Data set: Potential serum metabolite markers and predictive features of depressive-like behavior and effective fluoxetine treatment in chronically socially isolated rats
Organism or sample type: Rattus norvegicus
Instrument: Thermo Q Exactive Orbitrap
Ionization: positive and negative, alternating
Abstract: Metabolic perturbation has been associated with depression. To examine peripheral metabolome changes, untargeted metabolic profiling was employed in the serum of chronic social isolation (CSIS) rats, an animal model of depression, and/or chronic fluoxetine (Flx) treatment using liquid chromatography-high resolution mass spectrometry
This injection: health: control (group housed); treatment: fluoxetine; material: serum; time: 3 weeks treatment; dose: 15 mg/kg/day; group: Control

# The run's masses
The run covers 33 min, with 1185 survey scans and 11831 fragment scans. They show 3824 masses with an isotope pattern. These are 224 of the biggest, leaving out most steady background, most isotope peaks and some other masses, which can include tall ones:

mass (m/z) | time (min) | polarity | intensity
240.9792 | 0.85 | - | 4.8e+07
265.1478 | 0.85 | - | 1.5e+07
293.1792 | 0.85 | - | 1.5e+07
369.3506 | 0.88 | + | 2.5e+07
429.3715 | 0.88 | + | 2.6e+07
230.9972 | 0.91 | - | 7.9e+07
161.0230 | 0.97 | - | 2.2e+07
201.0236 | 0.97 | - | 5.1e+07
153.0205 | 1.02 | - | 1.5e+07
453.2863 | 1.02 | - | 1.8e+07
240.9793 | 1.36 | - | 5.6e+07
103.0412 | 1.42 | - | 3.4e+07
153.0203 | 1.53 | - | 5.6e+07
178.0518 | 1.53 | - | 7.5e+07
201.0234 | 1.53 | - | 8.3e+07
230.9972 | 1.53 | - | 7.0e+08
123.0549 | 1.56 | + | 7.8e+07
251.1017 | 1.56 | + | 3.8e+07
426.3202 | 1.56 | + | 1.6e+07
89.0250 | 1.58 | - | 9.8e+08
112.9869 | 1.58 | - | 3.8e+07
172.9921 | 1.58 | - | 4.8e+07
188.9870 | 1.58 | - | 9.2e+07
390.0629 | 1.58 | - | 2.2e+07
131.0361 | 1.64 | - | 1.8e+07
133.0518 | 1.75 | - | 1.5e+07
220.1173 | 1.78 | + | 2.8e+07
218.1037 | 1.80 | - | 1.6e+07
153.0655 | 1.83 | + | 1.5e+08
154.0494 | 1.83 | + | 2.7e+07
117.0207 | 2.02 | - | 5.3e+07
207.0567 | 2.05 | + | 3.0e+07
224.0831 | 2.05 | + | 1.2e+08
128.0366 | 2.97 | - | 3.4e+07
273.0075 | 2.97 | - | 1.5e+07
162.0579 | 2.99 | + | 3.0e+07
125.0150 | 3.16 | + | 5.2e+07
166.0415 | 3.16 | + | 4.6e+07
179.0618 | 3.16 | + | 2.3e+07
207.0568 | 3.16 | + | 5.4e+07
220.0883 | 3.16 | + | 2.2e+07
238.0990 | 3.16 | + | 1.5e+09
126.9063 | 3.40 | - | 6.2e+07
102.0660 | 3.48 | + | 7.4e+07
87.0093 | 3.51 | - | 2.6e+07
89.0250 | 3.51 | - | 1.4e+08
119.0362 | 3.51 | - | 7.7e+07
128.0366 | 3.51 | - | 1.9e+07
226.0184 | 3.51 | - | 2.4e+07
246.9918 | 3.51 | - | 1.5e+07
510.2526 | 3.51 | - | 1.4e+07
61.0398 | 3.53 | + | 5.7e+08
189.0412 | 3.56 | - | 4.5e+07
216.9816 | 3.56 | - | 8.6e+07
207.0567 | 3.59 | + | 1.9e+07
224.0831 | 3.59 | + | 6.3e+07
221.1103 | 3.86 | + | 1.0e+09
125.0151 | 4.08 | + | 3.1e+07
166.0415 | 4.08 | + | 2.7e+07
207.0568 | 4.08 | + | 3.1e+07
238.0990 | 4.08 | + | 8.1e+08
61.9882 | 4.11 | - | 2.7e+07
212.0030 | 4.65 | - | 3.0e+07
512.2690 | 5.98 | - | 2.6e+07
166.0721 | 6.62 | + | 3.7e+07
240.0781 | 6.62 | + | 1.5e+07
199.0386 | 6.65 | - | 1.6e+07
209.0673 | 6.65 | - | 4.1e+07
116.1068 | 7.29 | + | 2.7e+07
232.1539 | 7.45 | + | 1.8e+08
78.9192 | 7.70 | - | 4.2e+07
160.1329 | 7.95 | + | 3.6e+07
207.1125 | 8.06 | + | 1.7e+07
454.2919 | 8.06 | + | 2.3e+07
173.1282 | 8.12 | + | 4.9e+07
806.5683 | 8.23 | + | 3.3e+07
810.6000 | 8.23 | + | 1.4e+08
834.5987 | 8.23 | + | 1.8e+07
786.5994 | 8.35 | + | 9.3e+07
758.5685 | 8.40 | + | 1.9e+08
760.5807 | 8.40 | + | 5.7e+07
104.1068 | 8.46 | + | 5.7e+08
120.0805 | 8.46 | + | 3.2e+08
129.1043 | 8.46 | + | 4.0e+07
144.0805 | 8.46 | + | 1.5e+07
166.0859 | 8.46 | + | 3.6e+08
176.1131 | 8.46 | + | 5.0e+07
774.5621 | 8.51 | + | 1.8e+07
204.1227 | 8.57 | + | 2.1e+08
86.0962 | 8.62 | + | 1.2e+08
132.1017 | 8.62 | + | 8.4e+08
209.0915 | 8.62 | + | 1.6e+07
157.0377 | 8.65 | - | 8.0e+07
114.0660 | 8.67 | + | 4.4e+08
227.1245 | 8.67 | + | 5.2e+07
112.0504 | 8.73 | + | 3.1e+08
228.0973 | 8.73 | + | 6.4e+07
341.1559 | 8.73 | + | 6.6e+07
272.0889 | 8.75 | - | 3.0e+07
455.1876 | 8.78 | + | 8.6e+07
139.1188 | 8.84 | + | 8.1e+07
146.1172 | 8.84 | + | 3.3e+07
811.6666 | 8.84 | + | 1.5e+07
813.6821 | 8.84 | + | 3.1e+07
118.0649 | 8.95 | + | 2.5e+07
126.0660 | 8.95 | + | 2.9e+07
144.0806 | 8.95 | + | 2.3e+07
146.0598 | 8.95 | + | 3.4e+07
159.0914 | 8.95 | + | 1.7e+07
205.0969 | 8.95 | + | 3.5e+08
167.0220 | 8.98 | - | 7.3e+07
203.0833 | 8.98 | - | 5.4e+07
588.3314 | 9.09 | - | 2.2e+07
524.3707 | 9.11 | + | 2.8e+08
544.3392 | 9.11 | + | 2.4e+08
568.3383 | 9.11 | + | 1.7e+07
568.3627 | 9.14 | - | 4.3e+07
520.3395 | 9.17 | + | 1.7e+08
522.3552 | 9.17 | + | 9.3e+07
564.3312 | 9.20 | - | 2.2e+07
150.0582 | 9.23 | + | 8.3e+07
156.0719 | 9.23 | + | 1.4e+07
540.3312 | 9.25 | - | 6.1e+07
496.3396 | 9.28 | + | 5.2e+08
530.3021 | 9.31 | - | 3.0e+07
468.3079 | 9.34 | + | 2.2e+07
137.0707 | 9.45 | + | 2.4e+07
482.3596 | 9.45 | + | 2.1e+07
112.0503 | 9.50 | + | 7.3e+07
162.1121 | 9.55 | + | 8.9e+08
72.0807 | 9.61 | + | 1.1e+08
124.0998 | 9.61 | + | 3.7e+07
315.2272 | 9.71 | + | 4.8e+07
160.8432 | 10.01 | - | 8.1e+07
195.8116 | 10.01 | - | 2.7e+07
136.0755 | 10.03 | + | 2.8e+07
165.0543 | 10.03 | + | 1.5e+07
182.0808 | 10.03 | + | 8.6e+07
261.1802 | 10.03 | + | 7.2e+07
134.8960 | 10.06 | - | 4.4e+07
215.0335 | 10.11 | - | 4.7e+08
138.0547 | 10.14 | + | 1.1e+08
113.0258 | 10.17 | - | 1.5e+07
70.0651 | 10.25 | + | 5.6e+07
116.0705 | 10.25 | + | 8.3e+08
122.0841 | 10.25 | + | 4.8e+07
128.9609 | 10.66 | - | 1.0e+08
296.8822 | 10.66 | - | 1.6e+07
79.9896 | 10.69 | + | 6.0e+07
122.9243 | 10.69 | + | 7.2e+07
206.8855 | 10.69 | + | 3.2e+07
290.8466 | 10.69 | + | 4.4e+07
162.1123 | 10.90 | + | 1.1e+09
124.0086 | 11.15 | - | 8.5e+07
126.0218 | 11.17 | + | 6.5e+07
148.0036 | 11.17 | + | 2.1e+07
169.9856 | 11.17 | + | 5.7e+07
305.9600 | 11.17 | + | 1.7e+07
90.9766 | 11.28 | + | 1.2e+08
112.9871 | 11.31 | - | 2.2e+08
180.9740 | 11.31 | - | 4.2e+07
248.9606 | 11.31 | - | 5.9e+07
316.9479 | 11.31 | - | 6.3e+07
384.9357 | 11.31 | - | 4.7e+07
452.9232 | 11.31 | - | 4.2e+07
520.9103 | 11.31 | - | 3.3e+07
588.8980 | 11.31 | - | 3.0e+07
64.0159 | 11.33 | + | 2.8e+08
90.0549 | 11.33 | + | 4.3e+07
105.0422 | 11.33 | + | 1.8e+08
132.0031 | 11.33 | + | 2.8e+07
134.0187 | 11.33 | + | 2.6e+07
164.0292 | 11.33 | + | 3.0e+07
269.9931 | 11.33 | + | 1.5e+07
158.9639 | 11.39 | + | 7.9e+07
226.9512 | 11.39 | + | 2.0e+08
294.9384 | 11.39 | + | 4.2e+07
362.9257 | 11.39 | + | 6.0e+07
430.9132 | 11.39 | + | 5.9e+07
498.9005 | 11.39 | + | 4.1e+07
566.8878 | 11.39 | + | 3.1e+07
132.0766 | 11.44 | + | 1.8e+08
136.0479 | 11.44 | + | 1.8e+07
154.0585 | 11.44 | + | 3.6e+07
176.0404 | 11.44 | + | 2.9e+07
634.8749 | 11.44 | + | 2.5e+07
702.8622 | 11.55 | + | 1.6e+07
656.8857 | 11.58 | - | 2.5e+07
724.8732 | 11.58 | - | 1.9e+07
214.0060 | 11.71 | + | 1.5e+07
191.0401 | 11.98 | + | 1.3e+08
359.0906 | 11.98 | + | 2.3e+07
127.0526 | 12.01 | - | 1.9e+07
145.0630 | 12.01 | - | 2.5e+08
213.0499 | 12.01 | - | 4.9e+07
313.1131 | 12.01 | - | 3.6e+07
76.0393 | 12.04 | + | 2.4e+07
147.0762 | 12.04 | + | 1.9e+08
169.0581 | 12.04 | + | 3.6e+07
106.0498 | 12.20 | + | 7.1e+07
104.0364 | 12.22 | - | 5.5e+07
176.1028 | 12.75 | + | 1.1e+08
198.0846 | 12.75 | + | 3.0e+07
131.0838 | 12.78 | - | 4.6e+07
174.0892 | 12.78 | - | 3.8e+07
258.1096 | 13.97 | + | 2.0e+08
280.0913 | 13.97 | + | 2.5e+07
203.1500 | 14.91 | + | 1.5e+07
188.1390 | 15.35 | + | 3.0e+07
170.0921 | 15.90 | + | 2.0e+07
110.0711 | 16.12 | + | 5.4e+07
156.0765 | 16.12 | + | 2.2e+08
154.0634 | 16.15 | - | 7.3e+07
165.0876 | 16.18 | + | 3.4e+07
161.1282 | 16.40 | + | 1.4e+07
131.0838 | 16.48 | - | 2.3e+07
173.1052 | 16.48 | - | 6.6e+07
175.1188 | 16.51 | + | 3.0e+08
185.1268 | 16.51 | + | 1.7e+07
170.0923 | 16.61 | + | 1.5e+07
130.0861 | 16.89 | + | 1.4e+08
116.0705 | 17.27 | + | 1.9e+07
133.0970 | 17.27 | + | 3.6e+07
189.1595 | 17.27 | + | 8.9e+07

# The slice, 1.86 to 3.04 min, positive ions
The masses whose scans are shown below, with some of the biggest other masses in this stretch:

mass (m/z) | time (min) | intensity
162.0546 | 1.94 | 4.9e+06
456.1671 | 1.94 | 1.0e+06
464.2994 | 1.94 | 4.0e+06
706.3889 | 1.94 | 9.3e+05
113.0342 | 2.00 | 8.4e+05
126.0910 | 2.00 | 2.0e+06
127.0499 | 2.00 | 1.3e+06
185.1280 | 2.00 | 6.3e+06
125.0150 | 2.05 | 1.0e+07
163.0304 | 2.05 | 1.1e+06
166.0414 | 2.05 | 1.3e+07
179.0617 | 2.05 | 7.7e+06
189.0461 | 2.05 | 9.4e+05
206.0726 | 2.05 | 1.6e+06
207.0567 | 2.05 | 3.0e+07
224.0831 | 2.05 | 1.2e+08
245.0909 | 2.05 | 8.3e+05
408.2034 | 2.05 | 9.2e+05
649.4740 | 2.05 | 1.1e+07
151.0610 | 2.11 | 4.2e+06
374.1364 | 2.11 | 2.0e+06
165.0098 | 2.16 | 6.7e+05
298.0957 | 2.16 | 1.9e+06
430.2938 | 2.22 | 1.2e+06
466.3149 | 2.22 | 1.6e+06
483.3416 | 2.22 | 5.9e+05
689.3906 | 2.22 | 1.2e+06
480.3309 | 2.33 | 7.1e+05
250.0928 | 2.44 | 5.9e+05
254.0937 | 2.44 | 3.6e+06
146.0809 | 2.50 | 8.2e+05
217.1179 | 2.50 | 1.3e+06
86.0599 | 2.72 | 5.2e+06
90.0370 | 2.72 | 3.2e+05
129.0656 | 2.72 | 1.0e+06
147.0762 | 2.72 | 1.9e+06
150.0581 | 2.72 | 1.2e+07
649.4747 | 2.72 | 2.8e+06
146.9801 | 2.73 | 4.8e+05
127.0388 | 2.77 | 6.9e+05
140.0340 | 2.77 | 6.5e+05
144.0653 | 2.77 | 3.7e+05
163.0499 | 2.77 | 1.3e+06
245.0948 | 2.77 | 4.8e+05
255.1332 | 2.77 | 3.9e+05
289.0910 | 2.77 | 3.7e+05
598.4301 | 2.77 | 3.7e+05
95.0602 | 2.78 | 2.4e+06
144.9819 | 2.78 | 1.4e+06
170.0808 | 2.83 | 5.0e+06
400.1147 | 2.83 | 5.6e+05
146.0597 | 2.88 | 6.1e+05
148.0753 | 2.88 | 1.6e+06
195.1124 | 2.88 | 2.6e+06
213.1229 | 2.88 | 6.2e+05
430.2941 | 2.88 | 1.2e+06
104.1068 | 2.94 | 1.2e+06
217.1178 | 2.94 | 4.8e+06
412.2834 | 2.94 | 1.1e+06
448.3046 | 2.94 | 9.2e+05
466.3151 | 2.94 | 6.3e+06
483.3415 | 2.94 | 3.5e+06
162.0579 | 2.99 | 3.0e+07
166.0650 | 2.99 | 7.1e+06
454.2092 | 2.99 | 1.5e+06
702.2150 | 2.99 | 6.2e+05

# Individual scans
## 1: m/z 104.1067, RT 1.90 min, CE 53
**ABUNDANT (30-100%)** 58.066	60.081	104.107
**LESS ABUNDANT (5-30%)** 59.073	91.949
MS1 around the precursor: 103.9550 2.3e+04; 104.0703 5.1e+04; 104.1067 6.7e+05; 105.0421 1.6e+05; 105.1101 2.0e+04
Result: [M]+ of C5H14NO; a weak lead is Choline, C[N+](C)(C)CCO or something close to it. Estimated probability 0.62. Class: Organonitrogen compounds.
Annotated peaks:
  58.066 C3H8N+ loss of C2H6O
  60.081 C3H10N+ loss of C2H4O
  104.107 C5H14NO+ precursor
Possible structures for C5H14NO [M]+ (probability):
  Choline, C[N+](C)(C)CCO (0.47)
  none of these (0.53)

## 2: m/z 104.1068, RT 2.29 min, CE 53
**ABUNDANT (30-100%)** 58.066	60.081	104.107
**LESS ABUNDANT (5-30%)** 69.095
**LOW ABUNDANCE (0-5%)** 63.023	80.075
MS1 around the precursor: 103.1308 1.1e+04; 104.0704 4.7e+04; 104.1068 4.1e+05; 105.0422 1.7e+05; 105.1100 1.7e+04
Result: Ion formula C5H14NO+; adduct and structure open. Estimated probability 1.00. Class: Organonitrogen compounds.
Annotated peaks:
  58.066 C3H8N+ loss of C2H6O
  60.081 C3H10N+ loss of C2H4O
  104.107 C5H14NO+ precursor

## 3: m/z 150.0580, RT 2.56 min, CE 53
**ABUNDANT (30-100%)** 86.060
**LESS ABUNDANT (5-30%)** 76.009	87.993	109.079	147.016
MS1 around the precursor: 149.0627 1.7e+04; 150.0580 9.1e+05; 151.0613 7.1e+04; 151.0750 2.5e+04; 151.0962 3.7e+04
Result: Ion formula C5H12NO2S+; adduct and structure open. Estimated probability 0.99.
Annotated peaks:
  86.060 C4H8NO+ loss of CH4OS

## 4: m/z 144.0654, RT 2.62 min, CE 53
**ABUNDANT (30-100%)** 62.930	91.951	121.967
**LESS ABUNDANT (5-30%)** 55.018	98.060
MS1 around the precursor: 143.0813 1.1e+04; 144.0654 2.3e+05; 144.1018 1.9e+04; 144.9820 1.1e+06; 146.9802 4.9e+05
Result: Best ion formula, uncertain: C6H10NO3+. Some main peaks are unassigned, so the spectrum may be mixed.

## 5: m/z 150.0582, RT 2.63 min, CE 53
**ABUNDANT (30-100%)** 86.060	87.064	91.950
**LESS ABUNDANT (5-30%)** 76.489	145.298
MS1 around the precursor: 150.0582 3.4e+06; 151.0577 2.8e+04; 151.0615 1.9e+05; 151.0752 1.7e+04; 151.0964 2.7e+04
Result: Best ion formula, uncertain: C5H12NO2S+. Some main peaks are unassigned, so the spectrum may be mixed.

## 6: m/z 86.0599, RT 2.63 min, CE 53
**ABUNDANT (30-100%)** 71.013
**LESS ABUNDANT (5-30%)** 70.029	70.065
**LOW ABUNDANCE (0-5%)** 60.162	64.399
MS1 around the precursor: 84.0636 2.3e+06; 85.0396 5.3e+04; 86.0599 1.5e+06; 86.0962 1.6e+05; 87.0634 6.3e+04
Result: Appears at about the same time as scan 3, which has this ion among its fragments, so it may be a piece formed before the scan. Going by this scan only: Best ion formula, uncertain: C4H8NO+. Some main peaks are unassigned, so the spectrum may be mixed.

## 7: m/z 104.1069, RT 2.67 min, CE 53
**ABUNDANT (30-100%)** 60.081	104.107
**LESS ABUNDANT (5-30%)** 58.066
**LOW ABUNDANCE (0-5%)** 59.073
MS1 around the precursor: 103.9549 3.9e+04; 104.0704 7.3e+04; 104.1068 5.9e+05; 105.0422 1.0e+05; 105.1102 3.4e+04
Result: [M]+ of C5H14NO; a weak lead is Choline, C[N+](C)(C)CCO or something close to it. Estimated probability 0.62. Class: Organonitrogen compounds.
Annotated peaks:
  58.066 C3H8N+ loss of C2H6O
  60.081 C3H10N+ loss of C2H4O
  104.107 C5H14NO+ precursor
Possible structures for C5H14NO [M]+ (probability):
  Choline, C[N+](C)(C)CCO (0.47)
  none of these (0.53)

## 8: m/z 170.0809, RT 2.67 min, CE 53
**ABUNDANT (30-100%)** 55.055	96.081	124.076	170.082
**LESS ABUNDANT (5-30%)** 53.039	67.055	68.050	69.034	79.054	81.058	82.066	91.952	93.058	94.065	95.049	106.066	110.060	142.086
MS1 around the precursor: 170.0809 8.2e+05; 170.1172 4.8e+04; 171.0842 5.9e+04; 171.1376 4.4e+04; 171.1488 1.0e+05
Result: Ion formula C8H12NO3+; adduct and structure open. Estimated probability 1.00.
Annotated peaks:
  53.039 C4H5+
  55.055 C4H7+
  67.055 C5H7+
  68.050 C4H6N+
  69.034 C4H5O+
  79.054 C6H7+ loss of C2H5NO3
  82.066 C5H8N+ loss of C3H4O3
  93.058 C6H7N+•
  94.065 C6H8N+ loss of C2H4O3
  95.049 C6H7O+ loss of C2H5NO2
  96.081 C6H10N+ loss of C2H2O3
  106.066 C7H8N+ loss of CH2O2 + H2O
  110.060 C6H8NO+ loss of C2H4O2
  124.076 C7H10NO+ loss of CH2O2
  142.086 C7H12NO2+ loss of CO
  170.082 C8H12NO3+ precursor

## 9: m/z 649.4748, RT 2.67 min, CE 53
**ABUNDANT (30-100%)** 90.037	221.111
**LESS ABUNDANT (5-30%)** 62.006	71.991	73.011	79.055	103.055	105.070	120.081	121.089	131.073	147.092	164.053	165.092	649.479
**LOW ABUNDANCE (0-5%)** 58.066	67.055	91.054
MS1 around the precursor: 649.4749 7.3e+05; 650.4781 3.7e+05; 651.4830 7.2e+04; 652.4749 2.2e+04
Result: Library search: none. No confident formula.

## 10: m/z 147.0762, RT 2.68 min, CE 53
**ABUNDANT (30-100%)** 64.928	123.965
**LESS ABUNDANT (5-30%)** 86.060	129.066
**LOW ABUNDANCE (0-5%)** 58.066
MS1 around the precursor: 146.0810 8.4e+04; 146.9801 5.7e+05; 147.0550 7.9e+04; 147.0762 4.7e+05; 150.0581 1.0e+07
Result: Ion formula C5H11N2O3+; adduct and structure open. Some main peaks are unassigned, so the spectrum may be mixed. The spectrum may be mixed.

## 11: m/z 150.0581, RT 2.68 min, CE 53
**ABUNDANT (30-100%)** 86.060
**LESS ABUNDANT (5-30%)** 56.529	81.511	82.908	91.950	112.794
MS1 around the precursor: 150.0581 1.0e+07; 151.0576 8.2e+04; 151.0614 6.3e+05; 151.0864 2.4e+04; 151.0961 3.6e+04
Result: Ion formula C5H12NO2S+; adduct and structure open. Estimated probability 0.98.
Annotated peaks:
  86.060 C4H8NO+ loss of CH4OS

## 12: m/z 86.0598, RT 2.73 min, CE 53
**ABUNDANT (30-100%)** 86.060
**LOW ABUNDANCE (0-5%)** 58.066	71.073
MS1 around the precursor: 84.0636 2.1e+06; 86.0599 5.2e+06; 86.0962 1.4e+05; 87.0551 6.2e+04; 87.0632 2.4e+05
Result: Comes out with scan 3, whose fragments include this mass, so it may be a piece broken off in the ion source. Without that clue: Ion formula C4H8NO+; adduct and structure open. May be an in-source fragment. Estimated probability 0.98.
Annotated peaks:
  58.066 C3H8N+ loss of CO
  86.060 C4H8NO+ precursor

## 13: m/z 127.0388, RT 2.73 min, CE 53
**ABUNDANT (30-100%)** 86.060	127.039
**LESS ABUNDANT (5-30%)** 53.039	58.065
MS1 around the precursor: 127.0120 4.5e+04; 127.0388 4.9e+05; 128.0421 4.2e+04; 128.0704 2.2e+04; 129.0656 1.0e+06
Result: Best ion formula, uncertain: C6H7O3+.

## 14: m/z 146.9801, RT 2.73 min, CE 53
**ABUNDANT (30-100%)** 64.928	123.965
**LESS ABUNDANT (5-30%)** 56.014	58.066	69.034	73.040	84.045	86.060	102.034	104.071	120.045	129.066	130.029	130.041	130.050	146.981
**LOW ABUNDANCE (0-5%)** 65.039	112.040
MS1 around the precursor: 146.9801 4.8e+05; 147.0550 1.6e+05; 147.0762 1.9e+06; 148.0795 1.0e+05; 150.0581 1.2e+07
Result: Likely inorganic or metal-containing ion. A better scan would help confirm this. Estimated probability 0.78. The spectrum may be mixed.

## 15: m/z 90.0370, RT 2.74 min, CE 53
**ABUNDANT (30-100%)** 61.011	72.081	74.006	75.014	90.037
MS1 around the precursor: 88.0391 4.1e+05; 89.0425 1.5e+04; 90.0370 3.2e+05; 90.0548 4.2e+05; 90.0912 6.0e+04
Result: C3H8NS+; most likely C3H7NS as [M+H]+. No structure assigned. Estimated probability 0.98. The spectrum may be mixed.
Annotated peaks:
  61.011 C2H5S+ loss of CH3N
  74.006 C2H4NS+ loss of CH4
  90.037 C3H8NS+ precursor
Possible structures (probability):
  N,N-dimethylthioformamide, C[N+](C)=CS as [M+H]+ (0.12)
  N-methylsulfanylethenamine, C=CNSC as [M+H]+ (0.06)
  none of these (0.82)

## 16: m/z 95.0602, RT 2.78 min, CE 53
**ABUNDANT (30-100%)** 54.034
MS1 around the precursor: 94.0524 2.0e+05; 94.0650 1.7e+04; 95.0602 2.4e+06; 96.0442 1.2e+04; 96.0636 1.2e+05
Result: Ion formula C5H7N2+; adduct and structure open. Estimated probability 0.97.
Annotated peaks:
  54.034 C3H4N+ loss of C2H3N

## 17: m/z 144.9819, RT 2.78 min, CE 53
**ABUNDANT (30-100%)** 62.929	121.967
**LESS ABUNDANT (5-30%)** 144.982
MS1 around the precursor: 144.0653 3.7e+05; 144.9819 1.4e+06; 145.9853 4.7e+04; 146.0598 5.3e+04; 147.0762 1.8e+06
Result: Likely inorganic or metal-containing ion. Estimated probability 0.80.

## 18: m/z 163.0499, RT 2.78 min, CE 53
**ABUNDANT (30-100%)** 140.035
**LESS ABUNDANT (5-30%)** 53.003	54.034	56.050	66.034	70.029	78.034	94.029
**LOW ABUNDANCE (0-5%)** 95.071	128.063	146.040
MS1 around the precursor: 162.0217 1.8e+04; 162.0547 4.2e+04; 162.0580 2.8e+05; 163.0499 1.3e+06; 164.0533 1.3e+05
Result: Best ion formula, uncertain: C8H7N2O2+. Some main peaks are unassigned, so the spectrum may be mixed.

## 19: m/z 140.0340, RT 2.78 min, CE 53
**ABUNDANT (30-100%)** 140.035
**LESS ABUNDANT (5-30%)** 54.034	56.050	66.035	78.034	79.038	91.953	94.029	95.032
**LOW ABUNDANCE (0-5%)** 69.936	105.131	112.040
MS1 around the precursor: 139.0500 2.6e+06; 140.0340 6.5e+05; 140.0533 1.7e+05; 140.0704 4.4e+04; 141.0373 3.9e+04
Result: Ion formula C6H6NO3+; adduct and structure open. Estimated probability 1.00.
Annotated peaks:
  54.034 C3H4N+ loss of C3H2O3
  56.050 C3H6N+ loss of C3O3
  66.035 C4H4N+ loss of C2H2O3
  78.034 C5H4N+ loss of CH2O3
  94.029 C5H4NO+ loss of CH2O2
  112.040 C5H6NO2+ loss of CO
  140.035 C6H6NO3+ precursor

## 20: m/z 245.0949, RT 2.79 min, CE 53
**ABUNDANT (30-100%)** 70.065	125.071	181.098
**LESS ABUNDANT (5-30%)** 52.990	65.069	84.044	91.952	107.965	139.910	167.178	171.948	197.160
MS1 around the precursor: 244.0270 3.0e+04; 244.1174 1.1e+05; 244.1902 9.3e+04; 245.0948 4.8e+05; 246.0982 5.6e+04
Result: [M+H]+ of C10H16N2O3S; a weak lead is Cyclo(L-Pro-OMet), C[S+]([O-])CCC1NC(=O)C2CCCN2C1=O or something close to it. Estimated probability 0.63.
Annotated peaks:
  70.065 C4H8N+
  84.044 C4H6NO+
  125.071 C6H9N2O+
  181.098 C9H13N2O2+ loss of CH4OS

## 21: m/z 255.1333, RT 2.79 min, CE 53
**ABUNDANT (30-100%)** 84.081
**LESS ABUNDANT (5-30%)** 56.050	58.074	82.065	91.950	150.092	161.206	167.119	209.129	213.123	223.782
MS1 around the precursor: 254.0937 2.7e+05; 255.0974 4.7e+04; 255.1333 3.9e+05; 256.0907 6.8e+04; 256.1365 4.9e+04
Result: C12H19N2O4+; most likely C12H18N2O4 as [M+H]+. No structure assigned. Estimated probability 0.83.
Annotated peaks:
  56.050 C3H6N+
  82.065 C5H8N+
  84.081 C5H10N+
  150.092 C9H12NO+
  167.119 C9H15N2O+ loss of C3H4O3
  209.129 C11H17N2O2+ loss of CH2O2
Possible structures for C12H18N2O4 [M+H]+ (probability):
  2-acetamido-6-(5-oxo-2H-pyrrol-1-yl)hexanoic acid, CC(=O)NC(CCCCN1CC=CC1=O)C(=O)O (0.43)
  Pyridosine, Cc1cc(=O)c(O)cn1CCCCC(N)C(=O)O (0.07)
  CC#CC(=O)NCCCCC(NC(C)=O)C(=O)O (in silico) (0.04)
  none of these (0.46)

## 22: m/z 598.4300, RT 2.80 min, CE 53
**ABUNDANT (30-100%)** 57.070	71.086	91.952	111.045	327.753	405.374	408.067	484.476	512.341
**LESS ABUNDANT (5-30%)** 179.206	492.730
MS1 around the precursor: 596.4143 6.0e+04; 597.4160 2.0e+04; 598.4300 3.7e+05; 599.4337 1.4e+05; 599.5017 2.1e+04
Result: C33H60NO8+; most likely C33H56O8 as [M+NH4]+. No structure assigned. A better scan would help confirm this. Estimated probability 0.88.
Annotated peaks:
  57.070 C4H9+
  71.086 C5H11+
  111.045 C6H7O2+
  405.374 C27H49O2+
Possible structures for C33H56O8 [M+NH4]+ (probability):
  CCCCCCCCCCCCCCCCCCCCCc1cc(O)cc(OC2OC(C(=O)O)C(O)C(O)C2O)c1 (in silico) (0.15)
  none of these (0.85)

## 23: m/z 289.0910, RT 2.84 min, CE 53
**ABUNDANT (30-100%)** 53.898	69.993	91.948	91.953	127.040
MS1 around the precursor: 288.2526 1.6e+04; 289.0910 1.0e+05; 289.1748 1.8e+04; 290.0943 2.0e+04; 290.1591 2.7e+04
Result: Best ion formula, uncertain: C12H17O8+. Some main peaks are unassigned, so the spectrum may be mixed.

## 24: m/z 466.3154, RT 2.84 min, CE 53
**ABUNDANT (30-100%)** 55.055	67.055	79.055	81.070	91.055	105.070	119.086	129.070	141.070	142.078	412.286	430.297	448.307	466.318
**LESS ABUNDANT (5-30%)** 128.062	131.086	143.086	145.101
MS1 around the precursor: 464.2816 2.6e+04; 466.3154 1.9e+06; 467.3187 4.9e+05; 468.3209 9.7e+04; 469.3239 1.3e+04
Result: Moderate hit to glycocholic acid, CC(CCC(=O)NCC(=O)O)C1CCC2C3C(O)CC4CC(O)CCC4(C)C3CC(O)C12C; C26H43NO6 as [M+H]+. The formula is firmer than the structure. Belongs to Lipids and lipid-like molecules / Steroids and steroid derivatives.
Annotated peaks:
  55.055 C4H7+
  67.055 C5H7+
  79.055 C6H7+
  81.070 C6H9+
  91.055 C7H7+
  105.070 C8H9+
  119.086 C9H11+
  129.070 C10H9+
  131.086 C10H11+
  142.078 C11H10+•
  143.086 C11H11+
  145.101 C11H13+
  466.318 C26H44NO6+ precursor

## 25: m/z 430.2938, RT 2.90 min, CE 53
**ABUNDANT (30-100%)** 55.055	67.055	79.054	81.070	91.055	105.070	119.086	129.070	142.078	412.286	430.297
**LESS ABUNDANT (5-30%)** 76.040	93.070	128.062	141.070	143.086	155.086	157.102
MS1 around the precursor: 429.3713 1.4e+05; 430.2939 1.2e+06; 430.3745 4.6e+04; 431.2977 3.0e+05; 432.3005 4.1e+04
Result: Comes out with scan 24, and the two masses fit one molecule, C26H43NO6, as [M+H]+ there and [M+H-2H2O]+ here. The ion is then C26H40NO4+.
Annotated peaks:
  55.055 C4H7+
  67.055 C5H7+
  76.040 C2H6NO2+
  79.054 C6H7+
  81.070 C6H9+
  91.055 C7H7+
  93.070 C7H9+
  105.070 C8H9+
  119.086 C9H11+
  128.062 C10H8+•
  129.070 C10H9+
  141.070 C11H9+
  142.078 C11H10+•
  143.086 C11H11+
  155.086 C12H11+
  157.102 C12H13+
  412.286 C26H38NO3+ loss of H2O
  430.297 C26H40NO4+ precursor

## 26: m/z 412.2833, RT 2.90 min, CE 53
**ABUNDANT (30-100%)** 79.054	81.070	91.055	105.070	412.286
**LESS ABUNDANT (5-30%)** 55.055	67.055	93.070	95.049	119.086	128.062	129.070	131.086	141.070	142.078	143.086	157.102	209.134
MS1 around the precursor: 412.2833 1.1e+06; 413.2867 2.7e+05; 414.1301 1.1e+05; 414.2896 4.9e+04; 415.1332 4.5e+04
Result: Ion formula C26H38NO3+; adduct and structure open. May be an in-source fragment. Estimated probability 0.93.
Annotated peaks:
  55.055 C4H7+
  67.055 C5H7+
  79.054 C6H7+
  81.070 C6H9+
  91.055 C7H7+
  93.070 C7H9+
  95.049 C6H7O+
  105.070 C8H9+
  119.086 C9H11+
  128.062 C10H8+•
  129.070 C10H9+
  131.086 C10H11+
  141.070 C11H9+
  142.078 C11H10+•
  143.086 C11H11+
  157.102 C12H13+
  209.134 C16H17+
  412.286 C26H38NO3+ precursor

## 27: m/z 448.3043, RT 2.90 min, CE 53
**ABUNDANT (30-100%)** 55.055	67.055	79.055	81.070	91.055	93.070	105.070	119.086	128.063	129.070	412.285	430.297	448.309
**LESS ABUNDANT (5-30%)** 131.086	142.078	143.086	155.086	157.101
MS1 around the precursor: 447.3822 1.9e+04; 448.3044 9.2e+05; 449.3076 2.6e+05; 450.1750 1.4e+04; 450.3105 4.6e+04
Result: Appears at about the same time as scan 24, and the two masses fit one molecule, C26H43NO6, as [M+H]+ there and [M+H-H2O]+ here. The ion is then C26H42NO5+.
Annotated peaks:
  55.055 C4H7+
  67.055 C5H7+
  79.055 C6H7+
  81.070 C6H9+
  91.055 C7H7+
  93.070 C7H9+
  105.070 C8H9+
  119.086 C9H11+
  128.063 C10H8+•
  129.070 C10H9+
  131.086 C10H11+
  142.078 C11H10+•
  143.086 C11H11+
  155.086 C12H11+
  157.101 C12H13+
  412.285 C26H38NO3+ loss of 2 H2O
  430.297 C26H40NO4+ loss of H2O
  448.309 C26H42NO5+ precursor

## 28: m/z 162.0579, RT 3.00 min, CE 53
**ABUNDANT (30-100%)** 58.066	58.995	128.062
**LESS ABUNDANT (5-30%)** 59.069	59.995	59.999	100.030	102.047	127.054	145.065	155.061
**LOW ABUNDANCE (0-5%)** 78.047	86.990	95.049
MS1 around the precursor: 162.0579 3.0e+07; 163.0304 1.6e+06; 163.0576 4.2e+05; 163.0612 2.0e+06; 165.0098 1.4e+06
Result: C6H12NO2S+; most likely C6H11NO2S as [M+H]+. No structure assigned. Some main peaks are unassigned, so the spectrum may be mixed.

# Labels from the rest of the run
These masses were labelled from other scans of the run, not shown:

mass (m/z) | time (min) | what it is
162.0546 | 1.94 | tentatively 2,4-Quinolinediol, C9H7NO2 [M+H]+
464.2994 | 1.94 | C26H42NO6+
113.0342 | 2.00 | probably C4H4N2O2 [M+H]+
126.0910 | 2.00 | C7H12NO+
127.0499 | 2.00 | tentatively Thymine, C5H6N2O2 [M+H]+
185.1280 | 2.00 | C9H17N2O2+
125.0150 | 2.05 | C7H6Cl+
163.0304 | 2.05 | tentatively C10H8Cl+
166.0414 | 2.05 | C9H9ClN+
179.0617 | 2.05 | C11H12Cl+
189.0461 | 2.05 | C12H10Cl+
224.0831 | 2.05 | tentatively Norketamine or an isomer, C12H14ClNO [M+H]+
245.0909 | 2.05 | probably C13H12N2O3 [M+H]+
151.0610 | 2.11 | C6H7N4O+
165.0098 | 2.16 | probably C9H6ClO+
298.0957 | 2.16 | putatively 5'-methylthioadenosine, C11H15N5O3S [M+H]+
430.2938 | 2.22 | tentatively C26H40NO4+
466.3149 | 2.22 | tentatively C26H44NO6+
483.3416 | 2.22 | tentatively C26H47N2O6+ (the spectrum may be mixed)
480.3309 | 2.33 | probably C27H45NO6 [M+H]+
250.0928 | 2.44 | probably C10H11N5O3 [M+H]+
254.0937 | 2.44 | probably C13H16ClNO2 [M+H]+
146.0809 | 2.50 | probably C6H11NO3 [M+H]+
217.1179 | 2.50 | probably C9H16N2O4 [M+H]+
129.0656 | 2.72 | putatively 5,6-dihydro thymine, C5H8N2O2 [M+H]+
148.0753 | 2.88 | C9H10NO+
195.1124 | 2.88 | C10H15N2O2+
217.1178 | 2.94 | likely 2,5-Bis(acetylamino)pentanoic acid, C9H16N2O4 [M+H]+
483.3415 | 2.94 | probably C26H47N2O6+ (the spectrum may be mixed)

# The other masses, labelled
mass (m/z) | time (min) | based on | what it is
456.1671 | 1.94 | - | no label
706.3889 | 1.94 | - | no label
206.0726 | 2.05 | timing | probably [M+H-H2O]+ of the molecule that gives 224.0831 (tentatively Norketamine or an isomer)
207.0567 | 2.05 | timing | probably [M+H-NH3]+ of the molecule that gives 224.0831 (tentatively Norketamine or an isomer)
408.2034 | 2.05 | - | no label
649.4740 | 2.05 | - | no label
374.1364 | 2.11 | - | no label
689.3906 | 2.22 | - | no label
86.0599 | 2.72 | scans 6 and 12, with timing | C4H8NO+, probably an in-source fragment of the molecule that gives 150.0581 (C5H12NO2S+)
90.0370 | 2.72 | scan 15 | probably C3H7NS [M+H]+ (the spectrum may be mixed)
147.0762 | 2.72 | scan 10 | probably C5H11N2O3+ (the spectrum may be mixed)
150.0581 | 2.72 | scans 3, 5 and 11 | C5H12NO2S+
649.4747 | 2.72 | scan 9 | no label
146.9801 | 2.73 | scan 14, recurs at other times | probably an inorganic or metal-containing ion (perhaps background, or a peak's tail)
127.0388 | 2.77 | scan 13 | tentatively C6H7O3+
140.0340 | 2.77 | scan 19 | C6H6NO3+
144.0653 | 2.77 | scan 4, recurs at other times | tentatively C6H10NO3+ (the spectrum may be mixed) (perhaps background, or a peak's tail)
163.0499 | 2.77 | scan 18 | tentatively C8H7N2O2+ (the spectrum may be mixed)
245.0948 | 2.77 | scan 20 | tentatively Cyclo(L-Pro-OMet) or an isomer, C10H16N2O3S [M+H]+
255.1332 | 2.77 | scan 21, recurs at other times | probably C12H18N2O4 [M+H]+ (perhaps background, or a peak's tail)
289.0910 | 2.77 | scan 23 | tentatively C12H17O8+ (the spectrum may be mixed)
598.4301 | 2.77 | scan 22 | probably C33H56O8 [M+NH4]+
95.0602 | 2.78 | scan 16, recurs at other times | C5H7N2+ (perhaps background, or a peak's tail)
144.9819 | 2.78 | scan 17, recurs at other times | probably an inorganic or metal-containing ion (perhaps background, or a peak's tail)
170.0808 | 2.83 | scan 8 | C8H12NO3+
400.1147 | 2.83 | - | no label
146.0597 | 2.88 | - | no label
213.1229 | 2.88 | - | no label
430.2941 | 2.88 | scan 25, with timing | probably [M+H-2H2O]+ of the molecule that gives 466.3151 (tentatively glycocholic acid or an isomer)
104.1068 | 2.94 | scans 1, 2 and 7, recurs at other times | tentatively Choline or an isomer, C5H14NO [M]+ (perhaps background, or a peak's tail)
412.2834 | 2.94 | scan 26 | C26H38NO3+
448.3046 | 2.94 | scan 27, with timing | probably [M+H-H2O]+ of the molecule that gives 466.3151 (tentatively glycocholic acid or an isomer)
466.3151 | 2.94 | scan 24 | tentatively glycocholic acid or an isomer, C26H43NO6 [M+H]+
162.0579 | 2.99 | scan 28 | probably C6H11NO2S [M+H]+ (the spectrum may be mixed)
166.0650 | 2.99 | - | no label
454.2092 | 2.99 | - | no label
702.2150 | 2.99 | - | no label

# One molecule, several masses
- At 2.05 min, 3 masses probably come from one molecule, tentatively Norketamine or an isomer (C12H14ClNO): 224.0831 [M+H]+, 206.0726 [M+H-H2O]+ and 207.0567 [M+H-NH3]+.
- At 2.94 min, 3 masses probably come from one molecule, tentatively glycocholic acid or an isomer (C26H43NO6): 466.3151 [M+H]+, 448.3046 [M+H-H2O]+ and 430.2941 [M+H-2H2O]+.